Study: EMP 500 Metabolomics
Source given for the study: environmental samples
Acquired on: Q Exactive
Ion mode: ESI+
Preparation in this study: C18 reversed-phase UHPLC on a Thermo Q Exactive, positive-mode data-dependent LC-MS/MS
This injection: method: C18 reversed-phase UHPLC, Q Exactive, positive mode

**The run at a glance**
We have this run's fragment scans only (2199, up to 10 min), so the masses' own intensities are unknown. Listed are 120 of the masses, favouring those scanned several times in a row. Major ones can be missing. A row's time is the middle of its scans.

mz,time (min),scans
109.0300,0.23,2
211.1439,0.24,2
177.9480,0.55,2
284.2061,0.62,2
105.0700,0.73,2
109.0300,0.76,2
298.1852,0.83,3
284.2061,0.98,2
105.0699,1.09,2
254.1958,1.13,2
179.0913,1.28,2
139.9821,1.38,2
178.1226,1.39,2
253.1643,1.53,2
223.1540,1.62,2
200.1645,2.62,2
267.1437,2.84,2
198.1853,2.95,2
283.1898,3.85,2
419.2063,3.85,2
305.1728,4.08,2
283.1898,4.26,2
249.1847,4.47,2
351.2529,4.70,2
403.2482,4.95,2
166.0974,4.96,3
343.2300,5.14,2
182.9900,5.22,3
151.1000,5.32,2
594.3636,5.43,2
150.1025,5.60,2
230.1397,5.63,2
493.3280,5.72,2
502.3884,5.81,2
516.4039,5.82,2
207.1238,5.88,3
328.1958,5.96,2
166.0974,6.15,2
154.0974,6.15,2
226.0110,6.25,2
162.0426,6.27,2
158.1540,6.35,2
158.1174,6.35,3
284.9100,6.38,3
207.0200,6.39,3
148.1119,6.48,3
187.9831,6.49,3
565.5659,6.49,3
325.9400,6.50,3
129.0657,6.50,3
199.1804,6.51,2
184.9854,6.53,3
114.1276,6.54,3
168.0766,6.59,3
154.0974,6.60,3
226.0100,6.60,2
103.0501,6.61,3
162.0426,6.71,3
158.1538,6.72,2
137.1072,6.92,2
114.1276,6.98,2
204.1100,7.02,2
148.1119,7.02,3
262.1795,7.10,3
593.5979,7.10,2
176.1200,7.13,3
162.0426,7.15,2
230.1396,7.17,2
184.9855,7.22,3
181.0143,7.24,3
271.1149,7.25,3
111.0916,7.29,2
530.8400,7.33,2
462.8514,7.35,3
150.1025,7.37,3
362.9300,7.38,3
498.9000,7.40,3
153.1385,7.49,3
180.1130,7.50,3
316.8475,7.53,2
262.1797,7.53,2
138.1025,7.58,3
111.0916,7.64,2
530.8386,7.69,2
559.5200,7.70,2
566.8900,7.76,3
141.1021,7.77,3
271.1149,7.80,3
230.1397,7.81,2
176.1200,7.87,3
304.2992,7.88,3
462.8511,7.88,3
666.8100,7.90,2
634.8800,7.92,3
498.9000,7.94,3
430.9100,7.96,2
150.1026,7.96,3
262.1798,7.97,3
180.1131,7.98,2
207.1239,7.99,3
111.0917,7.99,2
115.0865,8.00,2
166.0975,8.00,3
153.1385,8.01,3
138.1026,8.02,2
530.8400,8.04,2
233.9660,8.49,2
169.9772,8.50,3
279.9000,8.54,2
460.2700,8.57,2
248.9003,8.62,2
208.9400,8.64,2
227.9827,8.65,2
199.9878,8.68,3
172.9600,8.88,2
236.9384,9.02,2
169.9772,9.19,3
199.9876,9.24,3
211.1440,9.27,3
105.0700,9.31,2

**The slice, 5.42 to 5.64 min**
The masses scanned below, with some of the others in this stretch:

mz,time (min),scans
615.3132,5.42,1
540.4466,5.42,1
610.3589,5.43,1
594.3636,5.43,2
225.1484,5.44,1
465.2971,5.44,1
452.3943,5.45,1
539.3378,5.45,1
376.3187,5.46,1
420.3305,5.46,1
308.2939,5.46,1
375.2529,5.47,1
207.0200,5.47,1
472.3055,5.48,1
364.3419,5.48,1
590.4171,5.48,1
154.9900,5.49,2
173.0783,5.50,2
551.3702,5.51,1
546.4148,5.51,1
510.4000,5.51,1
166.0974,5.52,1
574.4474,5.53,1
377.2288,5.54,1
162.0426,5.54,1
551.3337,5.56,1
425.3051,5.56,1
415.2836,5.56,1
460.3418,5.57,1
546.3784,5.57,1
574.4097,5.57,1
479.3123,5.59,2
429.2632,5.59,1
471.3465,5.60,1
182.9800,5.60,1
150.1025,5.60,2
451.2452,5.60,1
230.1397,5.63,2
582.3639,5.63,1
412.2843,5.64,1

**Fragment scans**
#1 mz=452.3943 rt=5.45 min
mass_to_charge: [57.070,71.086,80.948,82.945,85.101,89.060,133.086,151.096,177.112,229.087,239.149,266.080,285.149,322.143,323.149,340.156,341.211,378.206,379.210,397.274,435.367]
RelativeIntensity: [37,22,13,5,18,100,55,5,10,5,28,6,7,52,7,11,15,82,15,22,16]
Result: Ion C24H54NO6+, likely [M+NH4]+ of C24H50O6; structure open. Confidence 0.74. Likely class: Organooxygen compounds.
Candidates for C24H50O6 [M+NH4]+, with the chance of each: CCCCCCCCCCCCCCOCCOCCOCCOCCOCCO: 0.38; CCCCCCCCCCOCCOCCOCCOCCOCCOCCCC: 0.07; CCCCCCCCOCCOCCOCCOCCOCCOCCCCCC: 0.03; other: 0.52
Annotated peaks: 435.367 C24H51O6+ (NH3 lost); 239.149 C10H23O6+; 151.096 C6H15O4+; 85.101 C6H13+; 71.086 C5H11+; 57.070 C4H9+

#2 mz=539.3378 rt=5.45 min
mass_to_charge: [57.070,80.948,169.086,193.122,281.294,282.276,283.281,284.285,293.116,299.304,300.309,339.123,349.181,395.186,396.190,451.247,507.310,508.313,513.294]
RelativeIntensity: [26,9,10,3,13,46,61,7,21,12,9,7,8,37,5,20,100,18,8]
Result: Tentative composition C31H48NaO6+. This scan alone may not settle the call.

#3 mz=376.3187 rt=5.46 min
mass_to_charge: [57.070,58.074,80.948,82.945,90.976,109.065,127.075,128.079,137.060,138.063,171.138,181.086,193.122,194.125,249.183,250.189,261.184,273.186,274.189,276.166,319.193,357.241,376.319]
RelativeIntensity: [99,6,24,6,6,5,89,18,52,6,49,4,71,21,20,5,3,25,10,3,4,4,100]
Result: Tentative composition C22H43NNaO2+. Another ion of the same compound would help confirm this. Confidence 0.88.
Annotated peaks: 376.319 C22H43NNaO2+ (precursor); 249.183 C14H26NaO2+; 171.138 C10H19O2+; 127.075 C7H11O2+; 109.065 C7H9O+; 57.070 C4H9+

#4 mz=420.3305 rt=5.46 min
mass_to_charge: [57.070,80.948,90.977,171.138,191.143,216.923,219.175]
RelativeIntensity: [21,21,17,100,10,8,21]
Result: [M+NH4]+ of C22H42O6, probably Triethylene glycol bis(2-ethylhexanoate), CCCCC(CC)C(=O)OCCOCCOCCOC(=O)C(CC)CCCC. Confidence 0.80.
Candidates for C22H42O6 [M+NH4]+, with the chance of each: Triethylene glycol bis(2-ethylhexanoate), CCCCC(CC)C(=O)OCCOCCOCCOC(=O)C(CC)CCCC: 0.80; other: 0.20
Annotated peaks: 219.175 C15H23O+; 191.143 C13H19O+; 171.138 C10H19O2+; 57.070 C4H9+

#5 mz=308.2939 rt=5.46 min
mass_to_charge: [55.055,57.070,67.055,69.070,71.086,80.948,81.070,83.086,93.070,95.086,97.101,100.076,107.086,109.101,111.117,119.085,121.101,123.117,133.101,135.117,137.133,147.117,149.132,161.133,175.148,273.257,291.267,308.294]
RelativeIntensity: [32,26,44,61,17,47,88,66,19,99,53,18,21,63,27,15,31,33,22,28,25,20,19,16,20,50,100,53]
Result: Ion C20H38NO+, likely [M+H]+ of C20H37NO; structure open. Confidence 0.86.
Annotated peaks: 308.294 C20H38NO+ (precursor); 291.267 C20H35O+ (NH3 lost); 273.257 C20H33+ (H2O + NH3 lost); 161.133 C12H17+; 149.132 C11H17+; 147.117 C11H15+; 137.133 C10H17+; 135.117 C10H15+; 133.101 C10H13+; 123.117 C9H15+; 121.101 C9H13+; 119.085 C9H11+; 111.117 C8H15+; 109.101 C8H13+; 107.086 C8H11+; 100.076 C5H10NO+; 97.101 C7H13+; 95.086 C7H11+; 93.070 C7H9+; 83.086 C6H11+; 81.070 C6H9+; 71.086 C5H11+; 69.070 C5H9+; 67.055 C5H7+; 57.070 C4H9+; 55.055 C4H7+

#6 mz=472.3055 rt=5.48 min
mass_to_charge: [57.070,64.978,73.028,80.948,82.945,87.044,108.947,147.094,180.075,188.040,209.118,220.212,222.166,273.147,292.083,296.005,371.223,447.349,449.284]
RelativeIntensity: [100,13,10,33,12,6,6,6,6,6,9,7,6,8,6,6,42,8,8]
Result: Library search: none. No formula scored well. By mass alone: 87.044 C4H7O2+, 73.028 C3H5O2+, 57.070 C4H9+.

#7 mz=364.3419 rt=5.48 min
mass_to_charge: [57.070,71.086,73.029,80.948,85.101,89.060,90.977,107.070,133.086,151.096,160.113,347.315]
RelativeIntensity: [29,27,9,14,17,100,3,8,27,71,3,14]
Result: Tentatively 2-[2-(2-tetradecoxyethoxy)ethoxy]ethanol, CCCCCCCCCCCCCCOCCOCCOCCO or a related isomer (C20H42O4, [M+NH4]+). Confidence 0.58.
Annotated peaks: 347.315 C20H43O4+ (NH3 lost); 151.096 C6H15O4+; 107.070 C4H11O3+; 85.101 C6H13+; 73.029 C3H5O2+; 71.086 C5H11+; 57.070 C4H9+

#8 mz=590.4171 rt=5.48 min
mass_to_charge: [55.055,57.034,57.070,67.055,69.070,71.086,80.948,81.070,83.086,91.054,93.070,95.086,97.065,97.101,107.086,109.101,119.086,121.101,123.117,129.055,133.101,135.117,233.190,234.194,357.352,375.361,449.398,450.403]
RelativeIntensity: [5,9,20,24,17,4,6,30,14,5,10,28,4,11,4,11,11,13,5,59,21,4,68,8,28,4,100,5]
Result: Tentative composition C31H61NO7P+. Confidence 0.90.
Annotated peaks: 449.398 C29H53O3+; 375.361 C26H47O+; 357.352 C26H45+; 233.190 C16H25O+; 135.117 C10H15+; 133.101 C10H13+; 129.055 C6H9O3+; 123.117 C9H15+; 121.101 C9H13+; 119.086 C9H11+; 109.101 C8H13+; 107.086 C8H11+; 97.101 C7H13+; 97.065 C6H9O+; 95.086 C7H11+; 93.070 C7H9+; 91.054 C7H7+; 83.086 C6H11+; 81.070 C6H9+; 69.070 C5H9+; 67.055 C5H7+; 57.070 C4H9+; 57.034 C3H5O+; 55.055 C4H7+

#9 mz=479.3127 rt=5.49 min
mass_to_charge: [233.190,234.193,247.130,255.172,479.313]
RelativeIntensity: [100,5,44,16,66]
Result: Ion C29H44NaO4+, likely [M+Na]+ of C29H44O4; structure open. This scan alone may not settle the call. Confidence 0.81.
Annotated peaks: 479.313 C29H44NaO4+ (precursor); 255.172 C16H24NaO+; 247.130 C13H20NaO3+; 233.190 C16H25O+

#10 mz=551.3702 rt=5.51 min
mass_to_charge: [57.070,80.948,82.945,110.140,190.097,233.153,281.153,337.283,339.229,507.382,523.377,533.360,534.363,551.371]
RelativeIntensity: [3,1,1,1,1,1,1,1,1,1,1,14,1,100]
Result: Ion C33H52NaO5+, likely [M+Na]+ of C33H52O5; structure open. Another ion of the same compound would help confirm this. Confidence 0.78.
Annotated peaks: 551.371 C33H52NaO5+ (precursor); 533.360 C33H50NaO4+ (H2O lost); 523.377 C32H52NaO4+ (CO lost); 507.382 C32H52NaO3+ (CO2 lost); 339.229 C21H32NaO2+; 57.070 C4H9+

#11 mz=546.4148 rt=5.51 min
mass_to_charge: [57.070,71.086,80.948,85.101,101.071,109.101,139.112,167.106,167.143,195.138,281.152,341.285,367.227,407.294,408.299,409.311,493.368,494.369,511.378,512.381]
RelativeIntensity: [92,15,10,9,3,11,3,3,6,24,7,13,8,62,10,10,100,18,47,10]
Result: Elutes with scan 10, and together they fit one molecule, C33H52O5, as [M+Na]+ there and [M+NH4]+ here. So this ion is probably C33H56NO5+.
Annotated peaks: 511.378 C33H51O4+ (H2O + NH3 lost); 493.368 C33H49O3+ (2 H2O + NH3 lost); 341.285 C24H37O+; 281.152 C19H21O2+; 195.138 C12H19O2+; 167.143 C11H19O+; 109.101 C8H13+; 85.101 C6H13+; 71.086 C5H11+; 57.070 C4H9+

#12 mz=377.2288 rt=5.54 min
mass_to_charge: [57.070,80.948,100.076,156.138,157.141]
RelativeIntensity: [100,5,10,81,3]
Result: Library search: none. Formula candidates: C17H33N2O7+ 0.20. By mass alone: 57.070 C4H9+.

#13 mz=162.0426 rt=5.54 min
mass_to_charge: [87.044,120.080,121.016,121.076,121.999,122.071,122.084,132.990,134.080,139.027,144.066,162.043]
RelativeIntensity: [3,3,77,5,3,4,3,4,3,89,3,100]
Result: Probably not a sample metabolite as such: calcium adduct ion, CaC2H10N4O2+. Confidence 0.67.

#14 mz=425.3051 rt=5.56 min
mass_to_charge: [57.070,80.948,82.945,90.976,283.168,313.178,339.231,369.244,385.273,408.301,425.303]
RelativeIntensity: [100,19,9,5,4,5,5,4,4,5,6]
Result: Tentative composition C21H46O6P+. This scan alone may not settle the call. Confidence 0.62.
Annotated peaks: 425.303 C21H46O6P+ (precursor); 339.231 C16H36O5P+ (C5H10O lost); 313.178 C13H30O6P+; 283.168 C12H28O5P+; 57.070 C4H9+

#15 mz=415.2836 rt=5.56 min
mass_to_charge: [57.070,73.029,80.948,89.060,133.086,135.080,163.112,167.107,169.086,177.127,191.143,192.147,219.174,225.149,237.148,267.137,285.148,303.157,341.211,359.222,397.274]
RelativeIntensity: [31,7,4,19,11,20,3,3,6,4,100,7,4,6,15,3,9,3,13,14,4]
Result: The ion is C26H39O4+. Confidence 0.98.
Annotated peaks: 397.274 C26H37O3+ (H2O lost); 359.222 C22H31O4+ (C4H8 lost); 341.211 C22H29O3+ (C4H10O lost); 285.148 C18H21O3+; 237.148 C14H21O3+; 225.149 C13H21O3+; 191.143 C13H19O+; 177.127 C12H17O+; 169.086 C9H13O3+; 135.080 C9H11O+; 73.029 C3H5O2+; 57.070 C4H9+

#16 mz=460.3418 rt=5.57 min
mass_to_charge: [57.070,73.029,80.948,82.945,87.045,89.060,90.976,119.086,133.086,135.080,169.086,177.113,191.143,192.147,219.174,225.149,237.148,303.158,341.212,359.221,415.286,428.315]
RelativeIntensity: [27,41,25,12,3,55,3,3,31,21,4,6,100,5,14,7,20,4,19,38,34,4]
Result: Tentative composition C28H46NO4+. Confidence 0.78.
Annotated peaks: 428.315 C27H42NO3+ (CH4O lost); 415.286 C26H39O4+ (C2H7N lost); 359.221 C22H31O4+; 237.148 C14H21O3+; 225.149 C13H21O3+; 219.174 C15H23O+; 191.143 C13H19O+; 135.080 C9H11O+; 73.029 C3H5O2+; 57.070 C4H9+

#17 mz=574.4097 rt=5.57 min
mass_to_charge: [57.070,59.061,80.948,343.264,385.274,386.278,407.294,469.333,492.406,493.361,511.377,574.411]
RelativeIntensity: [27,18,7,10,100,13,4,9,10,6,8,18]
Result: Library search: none. No formula scored well. By mass alone: 59.061 C2H7N2+, 57.070 C4H9+.

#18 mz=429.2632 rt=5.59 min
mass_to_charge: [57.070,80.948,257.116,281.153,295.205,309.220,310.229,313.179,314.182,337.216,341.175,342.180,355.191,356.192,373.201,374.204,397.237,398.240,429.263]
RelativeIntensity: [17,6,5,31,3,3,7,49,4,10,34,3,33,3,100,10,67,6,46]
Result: Ion C26H37O5+, likely [M+H]+ of C26H36O5; structure open. Confidence 0.88.
Annotated peaks: 429.263 C26H37O5+ (precursor); 397.237 C25H33O4+ (CH4O lost); 373.201 C22H29O5+ (C4H8 lost); 355.191 C22H27O4+ (C4H10O lost); 341.175 C21H25O4+ (C5H12O lost); 337.216 C23H29O2+ (C3H8O3 lost); 313.179 C20H25O3+; 281.153 C19H21O2+; 257.116 C16H17O3+; 57.070 C4H9+

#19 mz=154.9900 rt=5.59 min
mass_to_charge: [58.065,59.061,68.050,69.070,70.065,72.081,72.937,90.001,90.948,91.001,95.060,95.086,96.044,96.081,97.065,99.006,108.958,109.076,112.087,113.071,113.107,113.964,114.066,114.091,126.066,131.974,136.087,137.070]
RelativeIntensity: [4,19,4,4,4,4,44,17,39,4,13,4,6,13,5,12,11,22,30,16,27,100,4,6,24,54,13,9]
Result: Probably not a sample metabolite as such: iron adduct ion, FeC4H7N2O+. This scan alone may not settle the call. Confidence 0.92.

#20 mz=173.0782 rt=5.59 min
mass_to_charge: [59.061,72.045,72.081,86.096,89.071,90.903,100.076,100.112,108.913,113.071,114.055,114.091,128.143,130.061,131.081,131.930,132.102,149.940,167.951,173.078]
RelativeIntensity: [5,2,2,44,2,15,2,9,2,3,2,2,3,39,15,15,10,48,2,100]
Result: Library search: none. No formula scored well. By mass alone: 131.081 C5H11N2O2+, 113.071 C5H9N2O+.

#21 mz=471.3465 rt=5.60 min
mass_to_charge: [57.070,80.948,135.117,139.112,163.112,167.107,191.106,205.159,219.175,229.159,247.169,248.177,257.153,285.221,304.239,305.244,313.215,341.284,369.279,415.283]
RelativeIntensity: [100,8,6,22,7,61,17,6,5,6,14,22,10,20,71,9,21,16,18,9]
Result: Ion C30H47O4+, likely [M+H]+ of C30H46O4; structure open. Confidence 0.85.
Annotated peaks: 415.283 C26H39O4+ (C4H8 lost); 369.279 C25H37O2+; 341.284 C24H37O+; 313.215 C21H29O2+; 304.239 C20H32O2+•; 285.221 C20H29O+; 257.153 C17H21O2+; 248.177 C16H24O2+•; 247.169 C16H23O2+; 229.159 C16H21O+; 219.175 C15H23O+; 205.159 C14H21O+; 191.106 C12H15O2+; 167.107 C10H15O2+; 163.112 C11H15O+; 139.112 C9H15O+; 135.117 C10H15+; 57.070 C4H9+

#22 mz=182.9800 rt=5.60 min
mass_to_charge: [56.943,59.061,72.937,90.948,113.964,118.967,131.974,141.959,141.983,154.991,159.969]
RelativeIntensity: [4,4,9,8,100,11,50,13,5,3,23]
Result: Likely inorganic or metal-containing ion. Confidence 0.80.

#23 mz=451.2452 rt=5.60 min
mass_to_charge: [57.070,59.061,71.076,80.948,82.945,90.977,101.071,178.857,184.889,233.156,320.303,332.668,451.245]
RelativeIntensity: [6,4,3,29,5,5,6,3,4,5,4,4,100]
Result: Appears at about the same time as scan 18, and together they fit one molecule, C26H36O5, as [M+H]+ there and [M+Na]+ here. The ion is then C26H36NaO5+.

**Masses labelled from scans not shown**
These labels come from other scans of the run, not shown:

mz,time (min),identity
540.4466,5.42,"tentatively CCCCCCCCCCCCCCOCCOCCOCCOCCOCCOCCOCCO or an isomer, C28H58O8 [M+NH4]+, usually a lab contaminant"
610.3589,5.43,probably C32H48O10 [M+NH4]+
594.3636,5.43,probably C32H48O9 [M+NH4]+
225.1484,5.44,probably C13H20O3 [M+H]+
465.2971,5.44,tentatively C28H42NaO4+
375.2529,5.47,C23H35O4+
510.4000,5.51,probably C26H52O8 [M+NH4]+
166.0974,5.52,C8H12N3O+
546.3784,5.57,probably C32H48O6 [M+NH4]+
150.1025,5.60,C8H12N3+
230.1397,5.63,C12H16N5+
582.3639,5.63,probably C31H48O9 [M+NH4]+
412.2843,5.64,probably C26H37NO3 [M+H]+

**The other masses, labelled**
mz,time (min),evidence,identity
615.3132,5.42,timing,probably [M+Na]+ of the molecule that gives 610.3589 (C32H48O10)
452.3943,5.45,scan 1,probably C24H50O6 [M+NH4]+
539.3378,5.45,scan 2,tentatively C31H48NaO6+
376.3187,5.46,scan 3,tentatively C22H43NNaO2+
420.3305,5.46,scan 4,"likely Triethylene glycol bis(2-ethylhexanoate), C22H42O6 [M+NH4]+, usually a lab contaminant"
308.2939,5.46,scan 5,probably C20H37NO [M+H]+
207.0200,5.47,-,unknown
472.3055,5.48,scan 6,unknown
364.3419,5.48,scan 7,"tentatively 2-[2-(2-tetradecoxyethoxy)ethoxy]ethanol or an isomer, C20H42O4 [M+NH4]+, usually a lab contaminant"
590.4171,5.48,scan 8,tentatively C31H61NO7P+
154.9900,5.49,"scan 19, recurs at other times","probably an iron adduct ion (perhaps background, or a peak's tail)"
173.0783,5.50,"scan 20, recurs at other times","unknown (perhaps background, or a peak's tail)"
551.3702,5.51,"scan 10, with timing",probably [M+Na]+ of the molecule that gives 546.4148 (C33H52O5)
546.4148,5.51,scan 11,probably C33H52O5 [M+NH4]+
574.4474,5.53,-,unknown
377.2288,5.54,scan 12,unknown
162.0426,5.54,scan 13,probably a calcium adduct ion
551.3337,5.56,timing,probably [M+Na]+ of the molecule that gives 546.3784 (C32H48O6)
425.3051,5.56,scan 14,tentatively C21H46O6P+
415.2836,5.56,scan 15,C26H39O4+
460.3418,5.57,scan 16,tentatively C28H46NO4+
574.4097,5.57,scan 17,unknown
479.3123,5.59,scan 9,probably C29H44O4 [M+Na]+
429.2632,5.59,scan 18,probably C26H36O5 [M+H]+
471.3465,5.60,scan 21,probably C30H46O4 [M+H]+
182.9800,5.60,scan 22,probably an inorganic or metal-containing ion
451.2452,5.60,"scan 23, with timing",probably [M+Na]+ of the molecule that gives 429.2632 (C26H36O5)

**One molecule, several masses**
- At 5.43 min, 2 masses probably come from one molecule, C32H48O10: 610.3589 [M+NH4]+ and 615.3132 [M+Na]+.
- At 5.51 min, 2 masses probably come from one molecule, C33H52O5: 546.4148 [M+NH4]+ and 551.3702 [M+Na]+.
- At 5.57 min, 2 masses probably come from one molecule, C32H48O6: 546.3784 [M+NH4]+ and 551.3337 [M+Na]+.
- At 5.59 min, 2 masses probably come from one molecule, C26H36O5: 429.2632 [M+H]+ and 451.2452 [M+Na]+.